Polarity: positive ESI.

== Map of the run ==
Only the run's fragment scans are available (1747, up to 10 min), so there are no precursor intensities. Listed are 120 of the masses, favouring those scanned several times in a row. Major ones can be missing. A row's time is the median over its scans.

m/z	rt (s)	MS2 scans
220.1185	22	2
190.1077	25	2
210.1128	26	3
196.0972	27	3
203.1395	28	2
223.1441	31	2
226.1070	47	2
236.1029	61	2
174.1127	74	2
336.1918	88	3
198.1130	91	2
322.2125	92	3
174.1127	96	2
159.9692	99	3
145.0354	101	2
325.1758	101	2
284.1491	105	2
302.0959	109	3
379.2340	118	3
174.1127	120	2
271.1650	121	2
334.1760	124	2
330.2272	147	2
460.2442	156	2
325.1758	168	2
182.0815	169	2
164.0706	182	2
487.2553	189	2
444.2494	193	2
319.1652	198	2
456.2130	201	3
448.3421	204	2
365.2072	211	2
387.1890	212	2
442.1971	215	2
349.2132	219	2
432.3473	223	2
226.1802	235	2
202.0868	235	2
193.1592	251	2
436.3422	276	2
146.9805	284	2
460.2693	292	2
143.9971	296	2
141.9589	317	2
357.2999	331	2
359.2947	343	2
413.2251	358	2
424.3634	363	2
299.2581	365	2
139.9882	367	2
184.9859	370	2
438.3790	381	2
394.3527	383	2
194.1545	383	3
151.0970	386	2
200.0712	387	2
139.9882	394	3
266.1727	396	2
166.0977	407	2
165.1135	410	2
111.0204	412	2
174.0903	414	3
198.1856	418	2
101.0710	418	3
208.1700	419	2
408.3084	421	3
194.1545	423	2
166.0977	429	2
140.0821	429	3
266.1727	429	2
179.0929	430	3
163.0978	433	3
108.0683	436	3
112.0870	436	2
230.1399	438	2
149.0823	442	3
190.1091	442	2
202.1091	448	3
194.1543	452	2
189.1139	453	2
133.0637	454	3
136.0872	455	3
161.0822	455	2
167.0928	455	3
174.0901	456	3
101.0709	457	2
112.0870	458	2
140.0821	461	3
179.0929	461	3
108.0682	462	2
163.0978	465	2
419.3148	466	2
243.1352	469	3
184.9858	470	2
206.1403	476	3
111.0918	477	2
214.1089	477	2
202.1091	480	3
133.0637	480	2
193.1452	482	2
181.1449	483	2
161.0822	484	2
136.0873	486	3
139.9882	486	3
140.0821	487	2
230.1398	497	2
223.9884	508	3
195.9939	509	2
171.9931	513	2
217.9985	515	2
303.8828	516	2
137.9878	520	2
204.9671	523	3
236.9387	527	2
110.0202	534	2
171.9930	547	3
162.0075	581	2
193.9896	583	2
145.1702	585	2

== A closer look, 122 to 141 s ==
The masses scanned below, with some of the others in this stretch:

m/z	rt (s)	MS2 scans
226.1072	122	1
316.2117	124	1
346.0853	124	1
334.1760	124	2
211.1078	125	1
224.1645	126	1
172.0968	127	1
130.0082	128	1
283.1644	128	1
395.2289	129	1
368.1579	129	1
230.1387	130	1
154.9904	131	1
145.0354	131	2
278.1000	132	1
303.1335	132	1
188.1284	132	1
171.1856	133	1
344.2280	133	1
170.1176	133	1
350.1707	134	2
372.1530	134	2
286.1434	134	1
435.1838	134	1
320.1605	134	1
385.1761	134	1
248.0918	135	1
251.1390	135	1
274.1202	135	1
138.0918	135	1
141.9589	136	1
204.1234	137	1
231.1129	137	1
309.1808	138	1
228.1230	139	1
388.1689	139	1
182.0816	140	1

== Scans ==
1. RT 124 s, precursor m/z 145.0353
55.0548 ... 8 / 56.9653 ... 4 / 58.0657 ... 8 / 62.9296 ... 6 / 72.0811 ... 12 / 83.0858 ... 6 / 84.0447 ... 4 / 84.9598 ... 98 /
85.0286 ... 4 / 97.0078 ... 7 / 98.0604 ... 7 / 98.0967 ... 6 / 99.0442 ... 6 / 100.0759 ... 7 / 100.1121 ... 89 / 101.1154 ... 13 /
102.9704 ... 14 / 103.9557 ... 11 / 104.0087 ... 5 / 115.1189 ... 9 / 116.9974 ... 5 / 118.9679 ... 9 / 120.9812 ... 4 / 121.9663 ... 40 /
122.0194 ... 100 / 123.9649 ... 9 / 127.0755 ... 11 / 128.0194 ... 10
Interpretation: Fragments with one fitting formula: 99.0442 C5H7O2+.

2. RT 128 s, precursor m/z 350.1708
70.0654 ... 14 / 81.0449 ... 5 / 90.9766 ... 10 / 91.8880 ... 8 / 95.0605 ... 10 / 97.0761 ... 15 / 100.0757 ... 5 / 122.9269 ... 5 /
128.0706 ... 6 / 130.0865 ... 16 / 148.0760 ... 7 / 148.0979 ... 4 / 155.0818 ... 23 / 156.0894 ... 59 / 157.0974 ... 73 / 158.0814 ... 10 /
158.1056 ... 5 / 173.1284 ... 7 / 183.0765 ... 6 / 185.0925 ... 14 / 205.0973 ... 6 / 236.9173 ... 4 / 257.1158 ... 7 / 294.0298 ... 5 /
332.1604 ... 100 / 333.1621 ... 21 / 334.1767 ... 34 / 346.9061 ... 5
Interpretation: Tentative composition C17H24N3O5+.
Peak formulas, by exact mass: m/z 70.0654 C4H8N+; m/z 81.0449 C4H5N2+; m/z 95.0605 C5H7N2+; m/z 97.0761 C5H9N2+; m/z 100.0757 C5H10NO+; m/z 128.0706 C6H10NO2+; m/z 130.0865 C6H12NO2+; m/z 148.0760 C9H10NO+; m/z 148.0979 C6H14NO3+; m/z 155.0818 C7H11N2O2+; m/z 157.0974 C7H13N2O2+; m/z 158.0814 C7H12NO3+; m/z 173.1284 C8H17N2O2+; m/z 183.0765 C8H11N2O3+; m/z 185.0925 C8H13N2O3+; m/z 205.0973 C11H13N2O2+; m/z 332.1604 C17H22N3O4+

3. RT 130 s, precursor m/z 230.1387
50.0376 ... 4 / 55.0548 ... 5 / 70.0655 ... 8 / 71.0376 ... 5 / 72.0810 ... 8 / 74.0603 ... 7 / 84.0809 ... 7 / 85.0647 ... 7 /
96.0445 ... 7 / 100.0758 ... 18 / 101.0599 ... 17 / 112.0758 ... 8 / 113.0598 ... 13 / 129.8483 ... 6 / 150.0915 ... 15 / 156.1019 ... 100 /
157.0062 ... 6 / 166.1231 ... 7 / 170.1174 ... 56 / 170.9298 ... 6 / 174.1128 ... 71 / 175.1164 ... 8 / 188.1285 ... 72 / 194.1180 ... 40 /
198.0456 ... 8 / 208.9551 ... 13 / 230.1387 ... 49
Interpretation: C11H20NO4+; most likely C11H19NO4 as [M+H]+. No structure assigned.
Peak formulas, by exact mass: m/z 55.0548 C4H7+; m/z 70.0655 C4H8N+; m/z 72.0810 C4H10N+; m/z 74.0603 C3H8NO+; m/z 84.0809 C5H10N+; m/z 85.0647 C5H9O+; m/z 96.0445 C5H6NO+; m/z 100.0758 C5H10NO+; m/z 101.0599 C5H9O2+; m/z 112.0758 C6H10NO+; m/z 113.0598 C6H9O2+; m/z 150.0915 C9H12NO+; m/z 156.1019 C8H14NO2+; m/z 166.1231 C10H16NO+; m/z 170.1174 C9H16NO2+; m/z 174.1128 C8H16NO3+; m/z 188.1285 C9H18NO3+; m/z 194.1180 C11H16NO2+; m/z 230.1387 precursor

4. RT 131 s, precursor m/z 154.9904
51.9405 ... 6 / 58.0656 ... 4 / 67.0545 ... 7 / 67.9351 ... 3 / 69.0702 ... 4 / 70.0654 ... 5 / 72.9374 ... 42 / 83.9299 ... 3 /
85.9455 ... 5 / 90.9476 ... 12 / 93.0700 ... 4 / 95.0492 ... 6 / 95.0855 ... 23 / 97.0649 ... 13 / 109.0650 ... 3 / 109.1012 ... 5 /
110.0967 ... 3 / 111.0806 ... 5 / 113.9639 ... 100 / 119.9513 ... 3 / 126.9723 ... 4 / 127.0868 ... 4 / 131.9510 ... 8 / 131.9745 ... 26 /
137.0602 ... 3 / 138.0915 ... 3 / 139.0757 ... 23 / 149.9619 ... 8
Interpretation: Likely inorganic or metal-containing ion.

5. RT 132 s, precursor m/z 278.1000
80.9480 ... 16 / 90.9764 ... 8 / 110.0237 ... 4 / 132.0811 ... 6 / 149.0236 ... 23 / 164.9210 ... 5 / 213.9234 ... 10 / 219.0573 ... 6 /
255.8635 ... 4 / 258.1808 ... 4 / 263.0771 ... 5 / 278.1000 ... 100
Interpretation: Tentative composition C12H17NNaO5+. Another ion of the same compound would help confirm this.

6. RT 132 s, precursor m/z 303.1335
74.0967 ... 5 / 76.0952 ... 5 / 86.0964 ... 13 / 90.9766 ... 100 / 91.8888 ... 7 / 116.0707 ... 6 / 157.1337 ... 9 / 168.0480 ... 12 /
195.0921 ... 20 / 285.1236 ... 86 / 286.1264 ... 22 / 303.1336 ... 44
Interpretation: Tentative composition C16H19N2O4+. A better scan would help confirm this.

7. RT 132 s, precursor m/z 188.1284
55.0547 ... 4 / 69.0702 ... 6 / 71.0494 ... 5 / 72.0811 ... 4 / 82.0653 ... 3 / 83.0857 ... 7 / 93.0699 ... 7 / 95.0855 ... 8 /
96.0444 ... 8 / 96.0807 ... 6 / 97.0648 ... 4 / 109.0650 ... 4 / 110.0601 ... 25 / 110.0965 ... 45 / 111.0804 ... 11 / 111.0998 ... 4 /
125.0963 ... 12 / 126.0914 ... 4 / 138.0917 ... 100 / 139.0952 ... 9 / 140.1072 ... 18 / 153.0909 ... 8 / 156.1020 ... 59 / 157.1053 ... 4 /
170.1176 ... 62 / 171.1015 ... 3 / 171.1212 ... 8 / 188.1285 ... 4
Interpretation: Composition C9H18NO3+; not identified further.
Peak formulas, by exact mass: m/z 55.0547 C4H7+; m/z 69.0702 C5H9+; m/z 71.0494 C4H7O+; m/z 83.0857 C6H11+; m/z 93.0699 C7H9+; m/z 95.0855 C7H11+; m/z 96.0444 C5H6NO+; m/z 96.0807 C6H10N+; m/z 97.0648 C6H9O+; m/z 109.0650 C7H9O+; m/z 110.0601 C6H8NO+; m/z 110.0965 C7H12N+; m/z 111.0804 C7H11O+; m/z 125.0963 C8H13O+; m/z 138.0917 C8H12NO+; m/z 140.1072 C8H14NO+; m/z 153.0909 C9H13O2+; m/z 156.1020 C8H14NO2+; m/z 170.1176 C9H16NO2+; m/z 188.1285 precursor

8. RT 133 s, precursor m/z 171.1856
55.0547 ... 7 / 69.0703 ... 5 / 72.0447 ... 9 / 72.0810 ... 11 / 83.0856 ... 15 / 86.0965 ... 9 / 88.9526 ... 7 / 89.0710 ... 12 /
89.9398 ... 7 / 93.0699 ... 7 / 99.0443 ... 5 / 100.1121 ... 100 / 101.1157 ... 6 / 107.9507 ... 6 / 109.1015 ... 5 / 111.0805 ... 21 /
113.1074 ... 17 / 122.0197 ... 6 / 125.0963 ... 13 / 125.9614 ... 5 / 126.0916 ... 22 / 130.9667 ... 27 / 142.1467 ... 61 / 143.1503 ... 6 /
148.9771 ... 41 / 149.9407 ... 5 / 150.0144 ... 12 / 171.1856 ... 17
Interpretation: C10H23N2+; most likely C10H22N2 as [M+H]+. No structure assigned.
Peak formulas, by exact mass: m/z 55.0547 C4H7+; m/z 69.0703 C5H9+; m/z 72.0810 C4H10N+; m/z 83.0856 C6H11+; m/z 86.0965 C5H12N+; m/z 93.0699 C7H9+; m/z 100.1121 C6H14N+; m/z 113.1074 C6H13N2+; m/z 171.1856 precursor

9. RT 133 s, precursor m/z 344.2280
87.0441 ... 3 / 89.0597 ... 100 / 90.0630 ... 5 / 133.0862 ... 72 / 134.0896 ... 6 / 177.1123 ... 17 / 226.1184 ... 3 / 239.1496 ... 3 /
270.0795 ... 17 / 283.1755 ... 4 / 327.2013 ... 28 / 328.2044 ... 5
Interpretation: Best structure, with high confidence: heptaethylene glycol, OCCOCCOCCOCCOCCOCCOCCO (C14H30O8, [M+NH4]+). Likely class: Organooxygen compounds.
Peak formulas, by exact mass: m/z 89.0597 C4H9O2+ (*CCOCCO); m/z 133.0862 C6H13O3+ (*CCOCCOCCO); m/z 177.1123 C8H17O4+ (*CCOCCOCCOCCO); m/z 283.1755 C12H27O7+ (*OCCOCCOCCOCCOCCOCCO); m/z 327.2013 C14H31O8+
Chance of each structure for C14H30O8 [M+NH4]+: heptaethylene glycol, OCCOCCOCCOCCOCCOCCOCCO 0.95; none of these 0.05

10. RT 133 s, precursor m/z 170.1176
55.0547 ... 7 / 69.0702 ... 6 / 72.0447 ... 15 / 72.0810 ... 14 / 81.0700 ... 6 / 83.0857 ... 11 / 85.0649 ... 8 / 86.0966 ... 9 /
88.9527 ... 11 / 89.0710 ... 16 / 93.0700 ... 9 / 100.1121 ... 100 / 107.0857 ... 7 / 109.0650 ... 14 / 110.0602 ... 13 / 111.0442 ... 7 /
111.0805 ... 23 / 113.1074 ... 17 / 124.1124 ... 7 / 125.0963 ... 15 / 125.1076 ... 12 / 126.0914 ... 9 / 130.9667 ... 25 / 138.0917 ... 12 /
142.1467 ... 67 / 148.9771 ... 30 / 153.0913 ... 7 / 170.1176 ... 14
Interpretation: C9H16NO2+; most likely C9H15NO2 as [M+H]+. No structure assigned.
Peak formulas, by exact mass: m/z 55.0547 C4H7+; m/z 69.0702 C5H9+; m/z 72.0447 C3H6NO+; m/z 72.0810 C4H10N+; m/z 81.0700 C6H9+; m/z 83.0857 C6H11+; m/z 85.0649 C5H9O+; m/z 86.0966 C5H12N+; m/z 93.0700 C7H9+; m/z 100.1121 C6H14N+; m/z 107.0857 C8H11+; m/z 109.0650 C7H9O+; m/z 110.0602 C6H8NO+; m/z 111.0442 C6H7O2+; m/z 111.0805 C7H11O+; m/z 124.1124 C8H14N+; m/z 125.0963 C8H13O+; m/z 126.0914 C7H12NO+; m/z 138.0917 C8H12NO+; m/z 153.0913 C9H13O2+; m/z 170.1176 precursor

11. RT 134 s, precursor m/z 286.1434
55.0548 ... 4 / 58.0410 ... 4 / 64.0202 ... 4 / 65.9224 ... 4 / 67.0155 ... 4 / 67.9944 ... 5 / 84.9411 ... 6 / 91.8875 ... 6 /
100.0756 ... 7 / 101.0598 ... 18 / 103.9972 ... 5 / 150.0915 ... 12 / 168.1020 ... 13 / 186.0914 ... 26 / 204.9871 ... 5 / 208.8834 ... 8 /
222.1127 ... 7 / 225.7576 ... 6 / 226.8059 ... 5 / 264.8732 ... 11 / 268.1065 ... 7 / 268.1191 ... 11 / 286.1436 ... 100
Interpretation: Composition C17H20NO3+; not identified further. A better scan would help confirm this.
Peak formulas, by exact mass: m/z 55.0548 C4H7+; m/z 100.0756 C5H10NO+; m/z 101.0598 C5H9O2+; m/z 150.0915 C9H12NO+; m/z 168.1020 C9H14NO2+; m/z 186.0914 C12H12NO+; m/z 222.1127 C12H16NO3+; m/z 286.1436 precursor

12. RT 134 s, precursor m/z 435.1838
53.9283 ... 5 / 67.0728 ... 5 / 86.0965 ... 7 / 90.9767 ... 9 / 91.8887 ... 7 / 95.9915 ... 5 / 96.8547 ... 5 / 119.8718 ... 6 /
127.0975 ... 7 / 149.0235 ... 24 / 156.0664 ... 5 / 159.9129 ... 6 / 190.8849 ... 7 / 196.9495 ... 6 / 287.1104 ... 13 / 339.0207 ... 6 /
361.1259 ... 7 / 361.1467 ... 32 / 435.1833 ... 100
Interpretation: Fragments with one fitting formula: 127.0975 C5H11N4+, 86.0965 C5H12N+. Possible markers: 86.0965 (leucine or isoleucine immonium).

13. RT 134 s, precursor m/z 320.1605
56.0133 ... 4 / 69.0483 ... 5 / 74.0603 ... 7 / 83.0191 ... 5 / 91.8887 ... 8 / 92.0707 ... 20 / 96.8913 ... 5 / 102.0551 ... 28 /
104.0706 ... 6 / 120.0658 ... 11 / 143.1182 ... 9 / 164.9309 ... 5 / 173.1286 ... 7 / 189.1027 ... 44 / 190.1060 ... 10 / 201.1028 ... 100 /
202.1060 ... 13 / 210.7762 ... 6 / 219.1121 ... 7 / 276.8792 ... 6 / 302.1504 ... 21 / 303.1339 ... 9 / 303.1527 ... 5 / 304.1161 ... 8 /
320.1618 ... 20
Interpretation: Tentative composition C16H22N3O4+.
Peak formulas, by exact mass: m/z 56.0133 C2H2NO+; m/z 74.0603 C3H8NO+; m/z 92.0707 C3H10NO2+; m/z 102.0551 C4H8NO2+; m/z 104.0706 C4H10NO2+; m/z 120.0658 C4H10NO3+; m/z 143.1182 C7H15N2O+; m/z 173.1286 C8H17N2O2+; m/z 189.1027 C11H13N2O+; m/z 201.1028 C12H13N2O+; m/z 302.1504 C16H20N3O3+; m/z 303.1339 C16H19N2O4+; m/z 320.1618 precursor

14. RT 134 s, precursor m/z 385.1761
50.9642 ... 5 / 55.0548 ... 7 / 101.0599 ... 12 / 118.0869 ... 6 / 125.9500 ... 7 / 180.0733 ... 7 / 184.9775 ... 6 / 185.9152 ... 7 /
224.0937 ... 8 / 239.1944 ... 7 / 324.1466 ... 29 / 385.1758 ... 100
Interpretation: C21H25N2O5+; most likely C21H24N2O5 as [M+H]+. No structure assigned. A better scan would help confirm this.
Peak formulas, by exact mass: m/z 55.0548 C4H7+; m/z 101.0599 C5H9O2+; m/z 118.0869 C5H12NO2+; m/z 224.0937 C14H12N2O+•; m/z 324.1466 C19H20N2O3+•; m/z 385.1758 precursor
Chance of each structure for C21H21NO5 [M+NH4]+: (4-oxo-3-phenoxychromen-7-yl) 2-amino-3-methylpentanoate, CCC(C)C(N)C(=O)Oc1ccc2c(=O)c(Oc3ccccc3)coc2c1 0.11; none of these 0.89

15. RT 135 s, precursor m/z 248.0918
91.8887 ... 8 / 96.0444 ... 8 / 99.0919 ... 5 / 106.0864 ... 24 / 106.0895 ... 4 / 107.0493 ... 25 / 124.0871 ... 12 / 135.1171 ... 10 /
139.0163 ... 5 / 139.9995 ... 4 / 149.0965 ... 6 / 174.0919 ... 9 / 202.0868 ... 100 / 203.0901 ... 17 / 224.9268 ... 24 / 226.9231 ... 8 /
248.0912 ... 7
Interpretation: Tentative composition C13H14NO4+.
Peak formulas, by exact mass: m/z 96.0444 C5H6NO+; m/z 107.0493 C7H7O+; m/z 149.0965 C10H13O+; m/z 174.0919 C11H12NO+; m/z 202.0868 C12H12NO2+; m/z 248.0912 precursor

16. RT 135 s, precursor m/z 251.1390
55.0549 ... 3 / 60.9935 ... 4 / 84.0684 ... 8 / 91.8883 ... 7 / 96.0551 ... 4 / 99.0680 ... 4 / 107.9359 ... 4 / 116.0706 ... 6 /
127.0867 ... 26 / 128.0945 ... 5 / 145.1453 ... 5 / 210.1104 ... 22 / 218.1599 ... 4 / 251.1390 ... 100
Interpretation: Tentative composition C13H19N2O3+.
Peak formulas, by exact mass: m/z 55.0549 C4H7+; m/z 116.0706 C5H10NO2+; m/z 127.0867 C6H11N2O+; m/z 251.1390 precursor

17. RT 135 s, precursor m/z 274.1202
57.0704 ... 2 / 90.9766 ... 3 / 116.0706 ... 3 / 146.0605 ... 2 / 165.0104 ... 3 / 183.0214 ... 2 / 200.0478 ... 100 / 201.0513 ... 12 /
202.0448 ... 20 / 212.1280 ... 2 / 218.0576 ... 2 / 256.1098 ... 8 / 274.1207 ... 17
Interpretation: Tentative composition C13H21ClNO3+.
Peak formulas, by exact mass: m/z 200.0478 C9H11ClNO2+; m/z 256.1098 C13H19ClNO2+; m/z 274.1207 precursor
Chance of each structure for C13H20ClNO3 [M+H]+: CC(C)(C)NCC(O)c1cc(Cl)c(O)c(CO)c1 0.09; CC(C)(C)NCC(O)c1ccc(O)c(CO)c1Cl 0.03; none of these 0.88

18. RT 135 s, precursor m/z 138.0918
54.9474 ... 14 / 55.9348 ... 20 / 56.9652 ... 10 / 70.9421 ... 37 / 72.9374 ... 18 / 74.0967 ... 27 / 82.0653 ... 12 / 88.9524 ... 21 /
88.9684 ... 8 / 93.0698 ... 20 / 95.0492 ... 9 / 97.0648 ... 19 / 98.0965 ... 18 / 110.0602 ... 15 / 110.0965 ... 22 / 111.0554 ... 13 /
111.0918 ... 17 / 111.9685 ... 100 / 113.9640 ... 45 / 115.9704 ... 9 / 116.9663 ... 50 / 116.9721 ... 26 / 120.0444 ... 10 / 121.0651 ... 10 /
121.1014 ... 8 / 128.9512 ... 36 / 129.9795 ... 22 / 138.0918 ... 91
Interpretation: Tentative composition C8H12NO+. A better scan would help confirm this. Some main peaks are unassigned, so the spectrum may be mixed.

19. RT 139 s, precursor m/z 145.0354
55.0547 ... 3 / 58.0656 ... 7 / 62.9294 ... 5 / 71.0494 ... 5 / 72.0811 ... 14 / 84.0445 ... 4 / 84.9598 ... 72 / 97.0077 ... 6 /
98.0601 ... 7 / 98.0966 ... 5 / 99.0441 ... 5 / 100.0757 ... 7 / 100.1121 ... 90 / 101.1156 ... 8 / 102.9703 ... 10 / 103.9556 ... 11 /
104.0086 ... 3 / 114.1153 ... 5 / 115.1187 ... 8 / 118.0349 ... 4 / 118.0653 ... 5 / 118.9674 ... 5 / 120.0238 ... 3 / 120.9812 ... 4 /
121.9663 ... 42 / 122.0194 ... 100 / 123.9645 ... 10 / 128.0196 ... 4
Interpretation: Fragments with one fitting formula: 71.0494 C4H7O+.

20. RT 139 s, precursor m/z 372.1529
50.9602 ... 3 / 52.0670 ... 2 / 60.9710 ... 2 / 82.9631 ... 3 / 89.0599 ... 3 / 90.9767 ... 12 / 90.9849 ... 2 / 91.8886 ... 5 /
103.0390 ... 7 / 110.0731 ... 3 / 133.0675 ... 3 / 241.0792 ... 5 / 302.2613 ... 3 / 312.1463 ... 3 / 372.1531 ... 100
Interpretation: Tentative composition C17H23N3NaO5+. Another ion of the same compound would help confirm this.

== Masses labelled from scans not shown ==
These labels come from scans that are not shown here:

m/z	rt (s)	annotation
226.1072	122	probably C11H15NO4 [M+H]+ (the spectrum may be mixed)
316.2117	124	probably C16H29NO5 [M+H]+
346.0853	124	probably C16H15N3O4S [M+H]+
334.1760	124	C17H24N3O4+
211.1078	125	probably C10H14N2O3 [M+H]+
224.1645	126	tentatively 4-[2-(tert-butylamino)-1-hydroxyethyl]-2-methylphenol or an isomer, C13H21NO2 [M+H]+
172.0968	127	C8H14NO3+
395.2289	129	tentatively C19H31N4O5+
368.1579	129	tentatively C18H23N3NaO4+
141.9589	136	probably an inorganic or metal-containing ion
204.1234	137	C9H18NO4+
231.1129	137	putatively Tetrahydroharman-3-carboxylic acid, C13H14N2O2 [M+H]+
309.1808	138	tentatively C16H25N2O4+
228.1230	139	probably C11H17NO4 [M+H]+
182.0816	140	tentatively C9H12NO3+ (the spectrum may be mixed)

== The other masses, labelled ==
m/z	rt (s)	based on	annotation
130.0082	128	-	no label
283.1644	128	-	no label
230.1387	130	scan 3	probably C11H19NO4 [M+H]+
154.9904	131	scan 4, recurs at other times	probably an inorganic or metal-containing ion (perhaps background, or a peak's tail)
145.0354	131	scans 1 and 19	no label
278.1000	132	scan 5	tentatively C12H17NNaO5+
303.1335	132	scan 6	tentatively C16H19N2O4+
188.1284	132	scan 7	C9H18NO3+
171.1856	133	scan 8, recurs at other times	probably C10H22N2 [M+H]+ (perhaps background, or a peak's tail)
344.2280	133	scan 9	heptaethylene glycol, C14H30O8 [M+NH4]+, usually a lab contaminant
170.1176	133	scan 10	probably C9H15NO2 [M+H]+
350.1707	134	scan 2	tentatively C17H24N3O5+
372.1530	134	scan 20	tentatively C17H23N3NaO5+
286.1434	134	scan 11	probably C17H20NO3+
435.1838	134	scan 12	no label
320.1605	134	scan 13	tentatively C16H22N3O4+
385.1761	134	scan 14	probably C21H24N2O5 [M+H]+
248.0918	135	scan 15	tentatively C13H14NO4+
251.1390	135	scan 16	tentatively C13H19N2O3+
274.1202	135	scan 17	tentatively C13H21ClNO3+
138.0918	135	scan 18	tentatively C8H12NO+ (the spectrum may be mixed)
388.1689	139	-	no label